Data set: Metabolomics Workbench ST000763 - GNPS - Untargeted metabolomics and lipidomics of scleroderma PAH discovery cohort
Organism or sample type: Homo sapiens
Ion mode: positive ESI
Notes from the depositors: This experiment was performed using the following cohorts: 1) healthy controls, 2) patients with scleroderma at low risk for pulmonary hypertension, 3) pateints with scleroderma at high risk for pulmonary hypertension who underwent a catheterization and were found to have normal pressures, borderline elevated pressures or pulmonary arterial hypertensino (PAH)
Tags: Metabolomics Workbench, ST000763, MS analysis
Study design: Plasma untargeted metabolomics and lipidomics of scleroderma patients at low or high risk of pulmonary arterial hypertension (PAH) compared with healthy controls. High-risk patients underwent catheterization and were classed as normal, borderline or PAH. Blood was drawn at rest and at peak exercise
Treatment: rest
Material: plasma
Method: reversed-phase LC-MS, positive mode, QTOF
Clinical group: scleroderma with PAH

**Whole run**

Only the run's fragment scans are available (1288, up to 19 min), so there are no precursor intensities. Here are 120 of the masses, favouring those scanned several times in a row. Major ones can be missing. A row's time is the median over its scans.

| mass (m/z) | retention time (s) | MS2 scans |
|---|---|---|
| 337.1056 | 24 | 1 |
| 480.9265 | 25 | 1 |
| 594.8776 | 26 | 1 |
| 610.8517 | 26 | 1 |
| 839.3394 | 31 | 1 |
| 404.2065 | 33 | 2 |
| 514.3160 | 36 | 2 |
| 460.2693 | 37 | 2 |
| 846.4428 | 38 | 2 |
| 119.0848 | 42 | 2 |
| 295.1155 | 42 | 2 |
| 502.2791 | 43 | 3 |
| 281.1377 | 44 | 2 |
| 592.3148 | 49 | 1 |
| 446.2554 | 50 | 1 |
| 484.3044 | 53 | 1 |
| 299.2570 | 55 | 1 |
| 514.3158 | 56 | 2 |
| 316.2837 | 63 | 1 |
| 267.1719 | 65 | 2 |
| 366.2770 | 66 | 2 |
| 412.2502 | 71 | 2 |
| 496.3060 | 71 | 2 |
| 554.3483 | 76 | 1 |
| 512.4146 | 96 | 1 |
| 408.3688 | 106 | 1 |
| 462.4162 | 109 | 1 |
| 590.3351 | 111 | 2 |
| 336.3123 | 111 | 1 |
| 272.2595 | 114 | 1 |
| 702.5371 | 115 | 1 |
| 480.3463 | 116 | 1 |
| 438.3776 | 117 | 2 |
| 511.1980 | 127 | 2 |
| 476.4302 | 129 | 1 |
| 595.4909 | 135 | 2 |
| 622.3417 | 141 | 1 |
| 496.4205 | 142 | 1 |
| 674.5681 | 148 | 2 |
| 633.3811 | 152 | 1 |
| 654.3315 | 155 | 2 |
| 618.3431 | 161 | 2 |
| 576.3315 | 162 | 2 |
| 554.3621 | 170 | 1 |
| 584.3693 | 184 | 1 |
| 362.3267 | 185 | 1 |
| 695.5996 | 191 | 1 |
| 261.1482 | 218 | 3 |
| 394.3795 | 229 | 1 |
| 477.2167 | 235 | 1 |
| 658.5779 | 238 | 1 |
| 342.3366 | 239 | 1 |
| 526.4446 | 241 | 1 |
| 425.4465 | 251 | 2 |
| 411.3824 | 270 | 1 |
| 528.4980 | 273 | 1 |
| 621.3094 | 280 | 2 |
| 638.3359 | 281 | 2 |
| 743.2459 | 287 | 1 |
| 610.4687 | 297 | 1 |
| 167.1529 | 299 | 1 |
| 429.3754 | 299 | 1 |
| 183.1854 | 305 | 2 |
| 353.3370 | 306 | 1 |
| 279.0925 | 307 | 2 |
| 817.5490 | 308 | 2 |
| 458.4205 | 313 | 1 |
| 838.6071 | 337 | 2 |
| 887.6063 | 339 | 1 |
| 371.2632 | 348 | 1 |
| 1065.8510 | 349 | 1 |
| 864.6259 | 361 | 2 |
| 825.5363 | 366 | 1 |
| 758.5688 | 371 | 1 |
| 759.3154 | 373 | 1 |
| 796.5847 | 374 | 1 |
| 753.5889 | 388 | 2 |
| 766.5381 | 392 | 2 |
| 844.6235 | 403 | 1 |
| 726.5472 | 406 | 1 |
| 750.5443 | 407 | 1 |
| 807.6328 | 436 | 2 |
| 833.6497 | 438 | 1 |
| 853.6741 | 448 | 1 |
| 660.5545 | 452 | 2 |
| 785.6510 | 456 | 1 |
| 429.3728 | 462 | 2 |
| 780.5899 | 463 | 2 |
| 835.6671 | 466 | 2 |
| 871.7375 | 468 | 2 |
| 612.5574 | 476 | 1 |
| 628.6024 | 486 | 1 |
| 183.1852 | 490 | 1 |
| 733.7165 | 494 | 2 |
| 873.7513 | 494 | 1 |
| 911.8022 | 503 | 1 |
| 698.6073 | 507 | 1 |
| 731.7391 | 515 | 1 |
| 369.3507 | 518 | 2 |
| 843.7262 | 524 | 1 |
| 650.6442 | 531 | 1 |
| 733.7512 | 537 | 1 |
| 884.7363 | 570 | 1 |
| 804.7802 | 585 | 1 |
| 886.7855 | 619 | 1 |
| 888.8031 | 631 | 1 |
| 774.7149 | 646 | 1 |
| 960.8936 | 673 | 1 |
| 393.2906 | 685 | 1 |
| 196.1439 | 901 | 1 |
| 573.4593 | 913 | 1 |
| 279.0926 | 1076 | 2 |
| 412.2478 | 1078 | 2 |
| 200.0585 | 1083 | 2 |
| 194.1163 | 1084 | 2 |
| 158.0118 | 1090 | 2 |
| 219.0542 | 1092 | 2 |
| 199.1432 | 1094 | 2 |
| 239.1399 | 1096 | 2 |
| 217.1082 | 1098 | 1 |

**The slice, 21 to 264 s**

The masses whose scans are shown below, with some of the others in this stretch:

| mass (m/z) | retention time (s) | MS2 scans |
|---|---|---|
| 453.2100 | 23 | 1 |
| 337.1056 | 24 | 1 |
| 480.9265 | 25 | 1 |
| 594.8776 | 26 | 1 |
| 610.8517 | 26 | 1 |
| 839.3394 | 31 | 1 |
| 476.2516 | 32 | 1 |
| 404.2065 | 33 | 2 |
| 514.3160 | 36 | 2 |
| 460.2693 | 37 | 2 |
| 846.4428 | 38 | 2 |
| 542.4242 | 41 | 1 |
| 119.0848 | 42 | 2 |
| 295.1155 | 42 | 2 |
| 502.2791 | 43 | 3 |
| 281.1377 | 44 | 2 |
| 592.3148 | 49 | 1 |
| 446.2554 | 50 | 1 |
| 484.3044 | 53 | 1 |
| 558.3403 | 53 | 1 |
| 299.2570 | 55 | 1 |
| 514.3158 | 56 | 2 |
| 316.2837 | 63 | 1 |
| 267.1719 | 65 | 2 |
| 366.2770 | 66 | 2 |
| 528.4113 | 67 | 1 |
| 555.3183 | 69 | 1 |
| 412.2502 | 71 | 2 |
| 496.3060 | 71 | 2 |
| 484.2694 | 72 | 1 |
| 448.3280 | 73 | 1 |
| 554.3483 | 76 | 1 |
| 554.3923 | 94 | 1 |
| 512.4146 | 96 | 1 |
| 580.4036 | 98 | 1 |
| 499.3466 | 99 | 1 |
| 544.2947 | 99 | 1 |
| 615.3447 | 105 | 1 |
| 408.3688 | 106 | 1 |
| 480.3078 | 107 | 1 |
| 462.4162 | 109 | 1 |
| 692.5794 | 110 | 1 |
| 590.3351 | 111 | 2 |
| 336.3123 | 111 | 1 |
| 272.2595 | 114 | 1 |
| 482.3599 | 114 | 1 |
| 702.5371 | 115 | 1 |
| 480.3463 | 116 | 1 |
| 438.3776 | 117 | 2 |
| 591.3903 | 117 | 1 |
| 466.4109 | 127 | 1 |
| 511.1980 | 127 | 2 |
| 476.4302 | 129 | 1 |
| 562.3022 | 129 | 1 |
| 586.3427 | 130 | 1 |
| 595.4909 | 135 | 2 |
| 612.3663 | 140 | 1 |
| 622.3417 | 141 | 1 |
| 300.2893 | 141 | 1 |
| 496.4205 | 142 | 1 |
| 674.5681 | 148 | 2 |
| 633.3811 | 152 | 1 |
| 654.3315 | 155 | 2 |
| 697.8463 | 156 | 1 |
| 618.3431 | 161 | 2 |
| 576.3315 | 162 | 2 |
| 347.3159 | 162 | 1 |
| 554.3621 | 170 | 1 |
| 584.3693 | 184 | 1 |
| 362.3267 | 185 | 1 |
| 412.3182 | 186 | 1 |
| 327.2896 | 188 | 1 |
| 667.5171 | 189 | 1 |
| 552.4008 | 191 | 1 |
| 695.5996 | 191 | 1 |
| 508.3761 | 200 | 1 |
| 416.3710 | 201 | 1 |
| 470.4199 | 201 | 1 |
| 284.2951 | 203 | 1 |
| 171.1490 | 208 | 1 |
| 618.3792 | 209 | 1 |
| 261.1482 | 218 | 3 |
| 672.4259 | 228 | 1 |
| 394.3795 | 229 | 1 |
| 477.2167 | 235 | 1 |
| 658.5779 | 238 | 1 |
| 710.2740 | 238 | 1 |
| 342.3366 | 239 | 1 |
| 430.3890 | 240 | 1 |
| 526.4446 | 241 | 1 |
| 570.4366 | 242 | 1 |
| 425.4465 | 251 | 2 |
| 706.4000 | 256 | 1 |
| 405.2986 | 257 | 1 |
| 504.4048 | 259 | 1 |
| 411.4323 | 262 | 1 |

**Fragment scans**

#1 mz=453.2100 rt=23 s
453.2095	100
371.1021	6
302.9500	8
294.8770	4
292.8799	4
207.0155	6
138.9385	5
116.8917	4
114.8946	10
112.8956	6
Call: Ion formula probably C18H38KO10+. This ion alone may not settle the call.

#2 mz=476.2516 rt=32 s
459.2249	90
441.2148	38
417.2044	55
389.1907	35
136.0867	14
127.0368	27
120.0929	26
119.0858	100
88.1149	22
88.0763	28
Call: Losses from the precursor: NH3 to 459.2249, H2O + NH3 to 441.2148. By mass alone: 136.0867 C7H10N3+, 119.0858 C9H11+, 88.0763 C4H10NO+. Candidate ion formulas, none certain: C26H33F3N3O2+ 0.65. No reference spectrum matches.

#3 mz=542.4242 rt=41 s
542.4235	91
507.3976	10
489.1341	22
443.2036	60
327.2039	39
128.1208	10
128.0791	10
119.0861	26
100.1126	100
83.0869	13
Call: By mass alone: 119.0861 C9H11+, 100.1126 C6H14N+. No formula scored well. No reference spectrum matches.

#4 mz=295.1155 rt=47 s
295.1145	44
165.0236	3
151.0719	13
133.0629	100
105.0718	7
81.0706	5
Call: Losses from the precursor: C6H10O5 to 133.0629. Ion formula probably C15H19O6+. This scan alone may not settle the call. Much of the strong signal is not assigned to this ion.

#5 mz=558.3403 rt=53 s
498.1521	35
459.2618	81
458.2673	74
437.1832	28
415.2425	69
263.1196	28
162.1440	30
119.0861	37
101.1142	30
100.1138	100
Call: By mass alone: 119.0861 C9H11+. No formula scored well. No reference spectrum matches.

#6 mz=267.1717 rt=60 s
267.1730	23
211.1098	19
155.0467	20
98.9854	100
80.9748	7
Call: [M+H]+ of C12H27O4P: Tributyl phosphate, CCCCOP(=O)(OCCCC)OCCCC. (p = 0.92). Likely class: Organic phosphoric acids and derivatives.
Structure candidates for C12H27O4P [M+H]+, most likely first: Tributyl phosphate, CCCCOP(=O)(OCCCC)OCCCC: 0.92 | none of these: 0.08

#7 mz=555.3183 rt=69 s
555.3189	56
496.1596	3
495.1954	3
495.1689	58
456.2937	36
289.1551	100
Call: Appears at about the same time as scan 6, and the two masses fit one molecule, C12H27O4P, as [M+H]+ there and [2M+Na]+ here. The ion is then C24H54NaO8P2+.

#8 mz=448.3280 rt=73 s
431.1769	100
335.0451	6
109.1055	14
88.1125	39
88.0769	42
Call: By mass alone: 88.1125 C5H14N+, 88.0769 C4H10NO+. No formula scored well. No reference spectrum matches.

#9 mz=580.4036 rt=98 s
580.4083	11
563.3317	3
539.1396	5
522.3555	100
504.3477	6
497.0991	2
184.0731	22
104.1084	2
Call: Ion formula probably C27H59NNaO10+. This ion alone may not settle the call. Much of the strong signal is not assigned to this ion.

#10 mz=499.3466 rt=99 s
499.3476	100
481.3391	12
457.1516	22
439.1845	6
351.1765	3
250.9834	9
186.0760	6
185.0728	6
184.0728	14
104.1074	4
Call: By mass alone: 104.1074 C5H14NO+. Often a marker: 104.1074 (choline); isomers are possible. No formula scored well. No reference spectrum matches.

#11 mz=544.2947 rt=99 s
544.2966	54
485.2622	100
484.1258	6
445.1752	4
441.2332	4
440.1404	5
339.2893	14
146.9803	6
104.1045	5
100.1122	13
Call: By mass alone: 100.1122 C6H14N+. Candidate ion formulas, none certain: C23H46NO13+ 0.11. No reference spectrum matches.

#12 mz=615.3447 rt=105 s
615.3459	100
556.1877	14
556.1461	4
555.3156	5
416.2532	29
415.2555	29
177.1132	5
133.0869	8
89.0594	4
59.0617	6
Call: By mass alone: 133.0869 C6H13O3+, 89.0594 C4H9O2+. Often a marker: 133.0869 (polyethylene glycol unit); isomers are possible. No formula scored well. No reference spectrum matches.

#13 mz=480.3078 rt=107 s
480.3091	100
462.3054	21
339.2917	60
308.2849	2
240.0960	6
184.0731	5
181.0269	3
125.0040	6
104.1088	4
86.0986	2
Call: Ion formula C23H47NO7P+; adduct and structure open. (p = 0.97) Likely class: Glycerophospholipids. This scan alone may not settle the call.

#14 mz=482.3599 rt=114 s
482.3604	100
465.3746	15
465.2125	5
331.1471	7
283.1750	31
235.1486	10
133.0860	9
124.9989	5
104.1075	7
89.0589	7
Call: Ion C24H53NO6P+, likely [M+H]+ of C24H52NO6P; structure open.

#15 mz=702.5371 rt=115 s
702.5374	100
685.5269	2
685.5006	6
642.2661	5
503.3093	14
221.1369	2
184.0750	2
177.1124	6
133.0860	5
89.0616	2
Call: Ion formula probably C35H76NO12+. (p = 0.64).
Structure candidates for C35H72O12 [M+NH4]+, most likely first: CCCCCCCCCCCCCOCCOCCOCCOCCOCCOCCOCCOCCOCCOCCOCCO: 0.13 | CCCCCCCCCCCC(C)OCCOCCOCCOCCOCCOCCOCCOCCOCCOCCOCCO (in silico): 0.08 | none of these: 0.79

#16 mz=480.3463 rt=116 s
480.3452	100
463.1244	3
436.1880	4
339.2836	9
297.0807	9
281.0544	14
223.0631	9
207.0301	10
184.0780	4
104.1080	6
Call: Likely siloxane background ion. (p = 0.95)

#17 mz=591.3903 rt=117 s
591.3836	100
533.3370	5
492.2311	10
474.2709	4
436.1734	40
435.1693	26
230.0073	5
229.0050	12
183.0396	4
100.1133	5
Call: By mass alone: 100.1133 C6H14N+. No formula scored well. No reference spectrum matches.

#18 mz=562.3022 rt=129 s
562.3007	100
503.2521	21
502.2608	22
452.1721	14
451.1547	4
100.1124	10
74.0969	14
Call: By mass alone: 100.1124 C6H14N+, 74.0969 C4H12N+. No formula scored well. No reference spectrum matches.

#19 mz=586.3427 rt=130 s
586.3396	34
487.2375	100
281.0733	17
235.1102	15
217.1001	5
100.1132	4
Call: Candidate ion formulas, none certain: C30H54NO6P2+ 0.30. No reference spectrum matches.

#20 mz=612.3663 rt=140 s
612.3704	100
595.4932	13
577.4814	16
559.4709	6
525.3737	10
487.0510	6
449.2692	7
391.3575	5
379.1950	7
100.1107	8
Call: No formula scored well. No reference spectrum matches.

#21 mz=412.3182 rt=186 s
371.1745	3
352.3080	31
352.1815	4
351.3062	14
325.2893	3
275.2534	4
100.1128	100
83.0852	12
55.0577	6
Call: By mass alone: 100.1128 C6H14N+, 83.0852 C6H11+. Candidate ion formulas, none certain: C22H42N3O4+ 0.12. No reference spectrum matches.

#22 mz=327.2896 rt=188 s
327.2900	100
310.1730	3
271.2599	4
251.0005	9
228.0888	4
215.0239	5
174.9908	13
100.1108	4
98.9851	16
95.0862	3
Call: Ion formula probably C20H39O3+. This ion alone may not settle the call.

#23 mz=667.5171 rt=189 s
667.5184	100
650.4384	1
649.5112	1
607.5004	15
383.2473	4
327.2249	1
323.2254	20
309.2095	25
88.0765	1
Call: Candidate ion formulas, none certain: C38H72N2O5P+ 0.09. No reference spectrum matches.

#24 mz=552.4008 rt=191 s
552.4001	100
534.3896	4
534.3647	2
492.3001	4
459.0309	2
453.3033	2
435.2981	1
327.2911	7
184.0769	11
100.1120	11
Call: Losses from the precursor: H2O to 534.3896. Fragments: 327.2911 C20H39O3+, 184.0769 C12H10NO+, 100.1120 C6H14N+. A weak lead: LPC 20:0, C28H58NO7P, [M+H]+. (p = 0.53)

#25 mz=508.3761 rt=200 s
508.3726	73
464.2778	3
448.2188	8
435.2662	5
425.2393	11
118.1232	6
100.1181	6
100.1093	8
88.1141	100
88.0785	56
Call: Ion formula probably C28H55KNO4+. This ion alone may not settle the call.

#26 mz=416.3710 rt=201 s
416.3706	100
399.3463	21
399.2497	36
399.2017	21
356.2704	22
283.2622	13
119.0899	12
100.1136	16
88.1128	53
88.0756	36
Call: Losses from the precursor: NH3 to 399.3463. By mass alone: 88.1128 C5H14N+, 88.0756 C4H10NO+. No formula scored well. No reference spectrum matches.

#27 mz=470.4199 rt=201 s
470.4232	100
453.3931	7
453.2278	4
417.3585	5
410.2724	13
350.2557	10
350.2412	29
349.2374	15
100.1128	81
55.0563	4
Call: Ion formula C28H56NO4+; adduct and structure open. (p = 0.97) Likely class: Fatty Acyls. This scan alone may not settle the call.

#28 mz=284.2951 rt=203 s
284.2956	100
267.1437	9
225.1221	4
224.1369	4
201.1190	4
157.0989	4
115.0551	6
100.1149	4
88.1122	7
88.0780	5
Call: Ion C18H38NO+, likely [M+H]+ of C18H37NO; structure open.

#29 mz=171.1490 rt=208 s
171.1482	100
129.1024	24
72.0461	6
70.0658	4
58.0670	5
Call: Ion C9H19N2O+, likely [M+H]+ of C9H18N2O; structure open. (p = 0.94).
Structure candidates for C9H18N2O [M+H]+, most likely first: 7-propan-2-yl-3-oxa-7,9-diazabicyclo[3.3.1]nonane, CC(C)N1CC2COCC(C1)N2: 0.11 | none of these: 0.89

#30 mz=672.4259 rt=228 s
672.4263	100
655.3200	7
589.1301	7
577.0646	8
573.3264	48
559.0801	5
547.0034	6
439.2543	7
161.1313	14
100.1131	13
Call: By mass alone: 100.1131 C6H14N+. No formula scored well. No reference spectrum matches.

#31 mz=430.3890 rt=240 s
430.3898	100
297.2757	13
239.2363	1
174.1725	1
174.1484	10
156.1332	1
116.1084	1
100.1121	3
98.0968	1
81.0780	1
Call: Ion formula C25H52NO4+; adduct and structure open. (p = 0.91) Likely class: Fatty Acyls. This scan alone may not settle the call.

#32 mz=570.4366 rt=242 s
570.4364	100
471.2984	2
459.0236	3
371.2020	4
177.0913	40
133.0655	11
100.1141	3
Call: Candidate ion formulas, none certain: C32H60NO7+ 0.34. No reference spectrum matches.

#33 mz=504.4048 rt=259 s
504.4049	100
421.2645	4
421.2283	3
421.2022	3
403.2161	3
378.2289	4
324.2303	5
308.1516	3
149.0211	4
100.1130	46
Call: Ion formula probably C31H54NO4+. This scan alone may not settle the call. (p = 0.71)

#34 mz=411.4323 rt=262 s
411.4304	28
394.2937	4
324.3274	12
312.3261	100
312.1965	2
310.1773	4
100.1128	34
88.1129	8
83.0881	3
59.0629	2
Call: Fragments: 312.3261 C20H42NO+, 100.1128 C6H14N+. Ion formula C26H55N2O+; adduct and structure open. (p = 0.94)

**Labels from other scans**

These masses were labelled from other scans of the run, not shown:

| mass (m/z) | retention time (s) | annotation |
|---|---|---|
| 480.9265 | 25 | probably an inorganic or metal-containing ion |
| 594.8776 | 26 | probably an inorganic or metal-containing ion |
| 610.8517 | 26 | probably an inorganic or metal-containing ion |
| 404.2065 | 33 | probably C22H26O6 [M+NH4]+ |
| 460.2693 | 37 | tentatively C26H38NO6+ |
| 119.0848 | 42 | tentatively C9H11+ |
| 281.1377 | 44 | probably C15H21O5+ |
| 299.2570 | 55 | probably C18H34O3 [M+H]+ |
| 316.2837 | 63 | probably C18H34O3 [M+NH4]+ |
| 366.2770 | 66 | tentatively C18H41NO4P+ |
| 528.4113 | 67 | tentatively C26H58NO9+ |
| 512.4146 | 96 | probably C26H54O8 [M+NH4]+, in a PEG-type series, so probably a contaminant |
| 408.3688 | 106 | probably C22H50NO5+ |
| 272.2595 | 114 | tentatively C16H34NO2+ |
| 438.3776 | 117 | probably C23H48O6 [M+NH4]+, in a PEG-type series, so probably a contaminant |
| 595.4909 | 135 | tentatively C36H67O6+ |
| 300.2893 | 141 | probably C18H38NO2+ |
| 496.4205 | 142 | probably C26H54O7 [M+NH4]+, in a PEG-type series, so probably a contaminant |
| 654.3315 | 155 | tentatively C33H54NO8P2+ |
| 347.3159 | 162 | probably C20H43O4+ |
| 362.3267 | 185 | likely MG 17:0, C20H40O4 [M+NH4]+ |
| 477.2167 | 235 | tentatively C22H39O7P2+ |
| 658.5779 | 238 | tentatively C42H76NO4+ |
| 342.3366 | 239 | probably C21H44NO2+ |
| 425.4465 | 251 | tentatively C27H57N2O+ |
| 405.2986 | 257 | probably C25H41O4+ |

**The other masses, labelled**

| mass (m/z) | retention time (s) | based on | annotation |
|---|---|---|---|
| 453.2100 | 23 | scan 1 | tentatively C18H38KO10+ |
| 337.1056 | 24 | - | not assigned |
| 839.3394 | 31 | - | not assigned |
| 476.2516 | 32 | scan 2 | not assigned |
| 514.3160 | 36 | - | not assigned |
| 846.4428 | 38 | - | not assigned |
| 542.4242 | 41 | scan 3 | not assigned |
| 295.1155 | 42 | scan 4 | tentatively C15H19O6+ (the spectrum may be mixed) |
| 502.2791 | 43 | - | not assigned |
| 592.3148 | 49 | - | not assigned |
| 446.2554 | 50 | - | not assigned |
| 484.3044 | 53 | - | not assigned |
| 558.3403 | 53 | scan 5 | not assigned |
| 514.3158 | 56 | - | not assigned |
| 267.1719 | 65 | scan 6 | Tributyl phosphate, C12H27O4P [M+H]+, usually a lab contaminant |
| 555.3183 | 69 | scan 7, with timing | probably [2M+Na]+ of the molecule that gives 267.1719 (Tributyl phosphate), usually a lab contaminant |
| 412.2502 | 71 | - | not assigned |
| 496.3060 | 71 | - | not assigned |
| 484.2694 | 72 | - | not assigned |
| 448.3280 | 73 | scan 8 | not assigned |
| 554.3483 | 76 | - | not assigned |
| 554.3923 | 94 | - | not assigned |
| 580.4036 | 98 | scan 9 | tentatively C27H59NNaO10+ (the spectrum may be mixed) |
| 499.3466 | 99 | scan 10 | not assigned |
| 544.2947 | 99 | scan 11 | not assigned |
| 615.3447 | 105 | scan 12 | not assigned |
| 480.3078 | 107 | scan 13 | probably C23H47NO7P+ |
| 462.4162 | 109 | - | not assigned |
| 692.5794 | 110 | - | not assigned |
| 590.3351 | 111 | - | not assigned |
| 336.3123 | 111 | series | probably an ethoxylated polymer, one of a series 44.026 Da apart in neutral mass |
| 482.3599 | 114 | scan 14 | probably C24H52NO6P [M+H]+ |
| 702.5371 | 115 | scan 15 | tentatively C35H76NO12+ |
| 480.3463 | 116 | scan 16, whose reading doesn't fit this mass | not assigned |
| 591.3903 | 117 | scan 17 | not assigned |
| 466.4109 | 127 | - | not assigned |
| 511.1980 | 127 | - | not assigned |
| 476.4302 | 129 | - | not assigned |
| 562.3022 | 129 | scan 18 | not assigned |
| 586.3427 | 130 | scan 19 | not assigned |
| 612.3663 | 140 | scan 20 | not assigned |
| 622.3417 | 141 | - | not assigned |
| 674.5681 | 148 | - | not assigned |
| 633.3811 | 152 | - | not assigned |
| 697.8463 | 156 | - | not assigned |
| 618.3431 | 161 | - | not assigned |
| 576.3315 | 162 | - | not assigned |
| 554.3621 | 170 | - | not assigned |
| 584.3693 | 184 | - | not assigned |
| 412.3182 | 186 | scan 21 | not assigned |
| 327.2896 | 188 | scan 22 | tentatively C20H39O3+ |
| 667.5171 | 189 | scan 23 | not assigned |
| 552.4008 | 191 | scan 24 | tentatively LPC 20:0, C28H58NO7P [M+H]+ |
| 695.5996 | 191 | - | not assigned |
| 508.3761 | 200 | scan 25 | tentatively C28H55KNO4+ |
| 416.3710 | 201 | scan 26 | not assigned |
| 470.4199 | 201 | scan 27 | probably C28H56NO4+ |
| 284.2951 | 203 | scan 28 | probably C18H37NO [M+H]+ |
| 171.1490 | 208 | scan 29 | probably C9H18N2O [M+H]+ |
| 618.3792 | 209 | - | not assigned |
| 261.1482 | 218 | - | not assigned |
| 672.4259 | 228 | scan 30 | not assigned |
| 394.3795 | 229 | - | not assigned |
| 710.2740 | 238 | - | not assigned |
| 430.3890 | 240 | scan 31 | probably C25H52NO4+ |
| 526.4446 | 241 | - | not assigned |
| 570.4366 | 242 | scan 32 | not assigned |
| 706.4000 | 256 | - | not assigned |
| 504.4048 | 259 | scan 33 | tentatively C31H54NO4+ |
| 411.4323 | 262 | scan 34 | C26H55N2O+ |

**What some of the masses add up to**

- At 65 s, 2 masses probably come from one molecule, Tributyl phosphate (C12H27O4P), usually a lab contaminant: 267.1719 [M+H]+ and 555.3183 [2M+Na]+.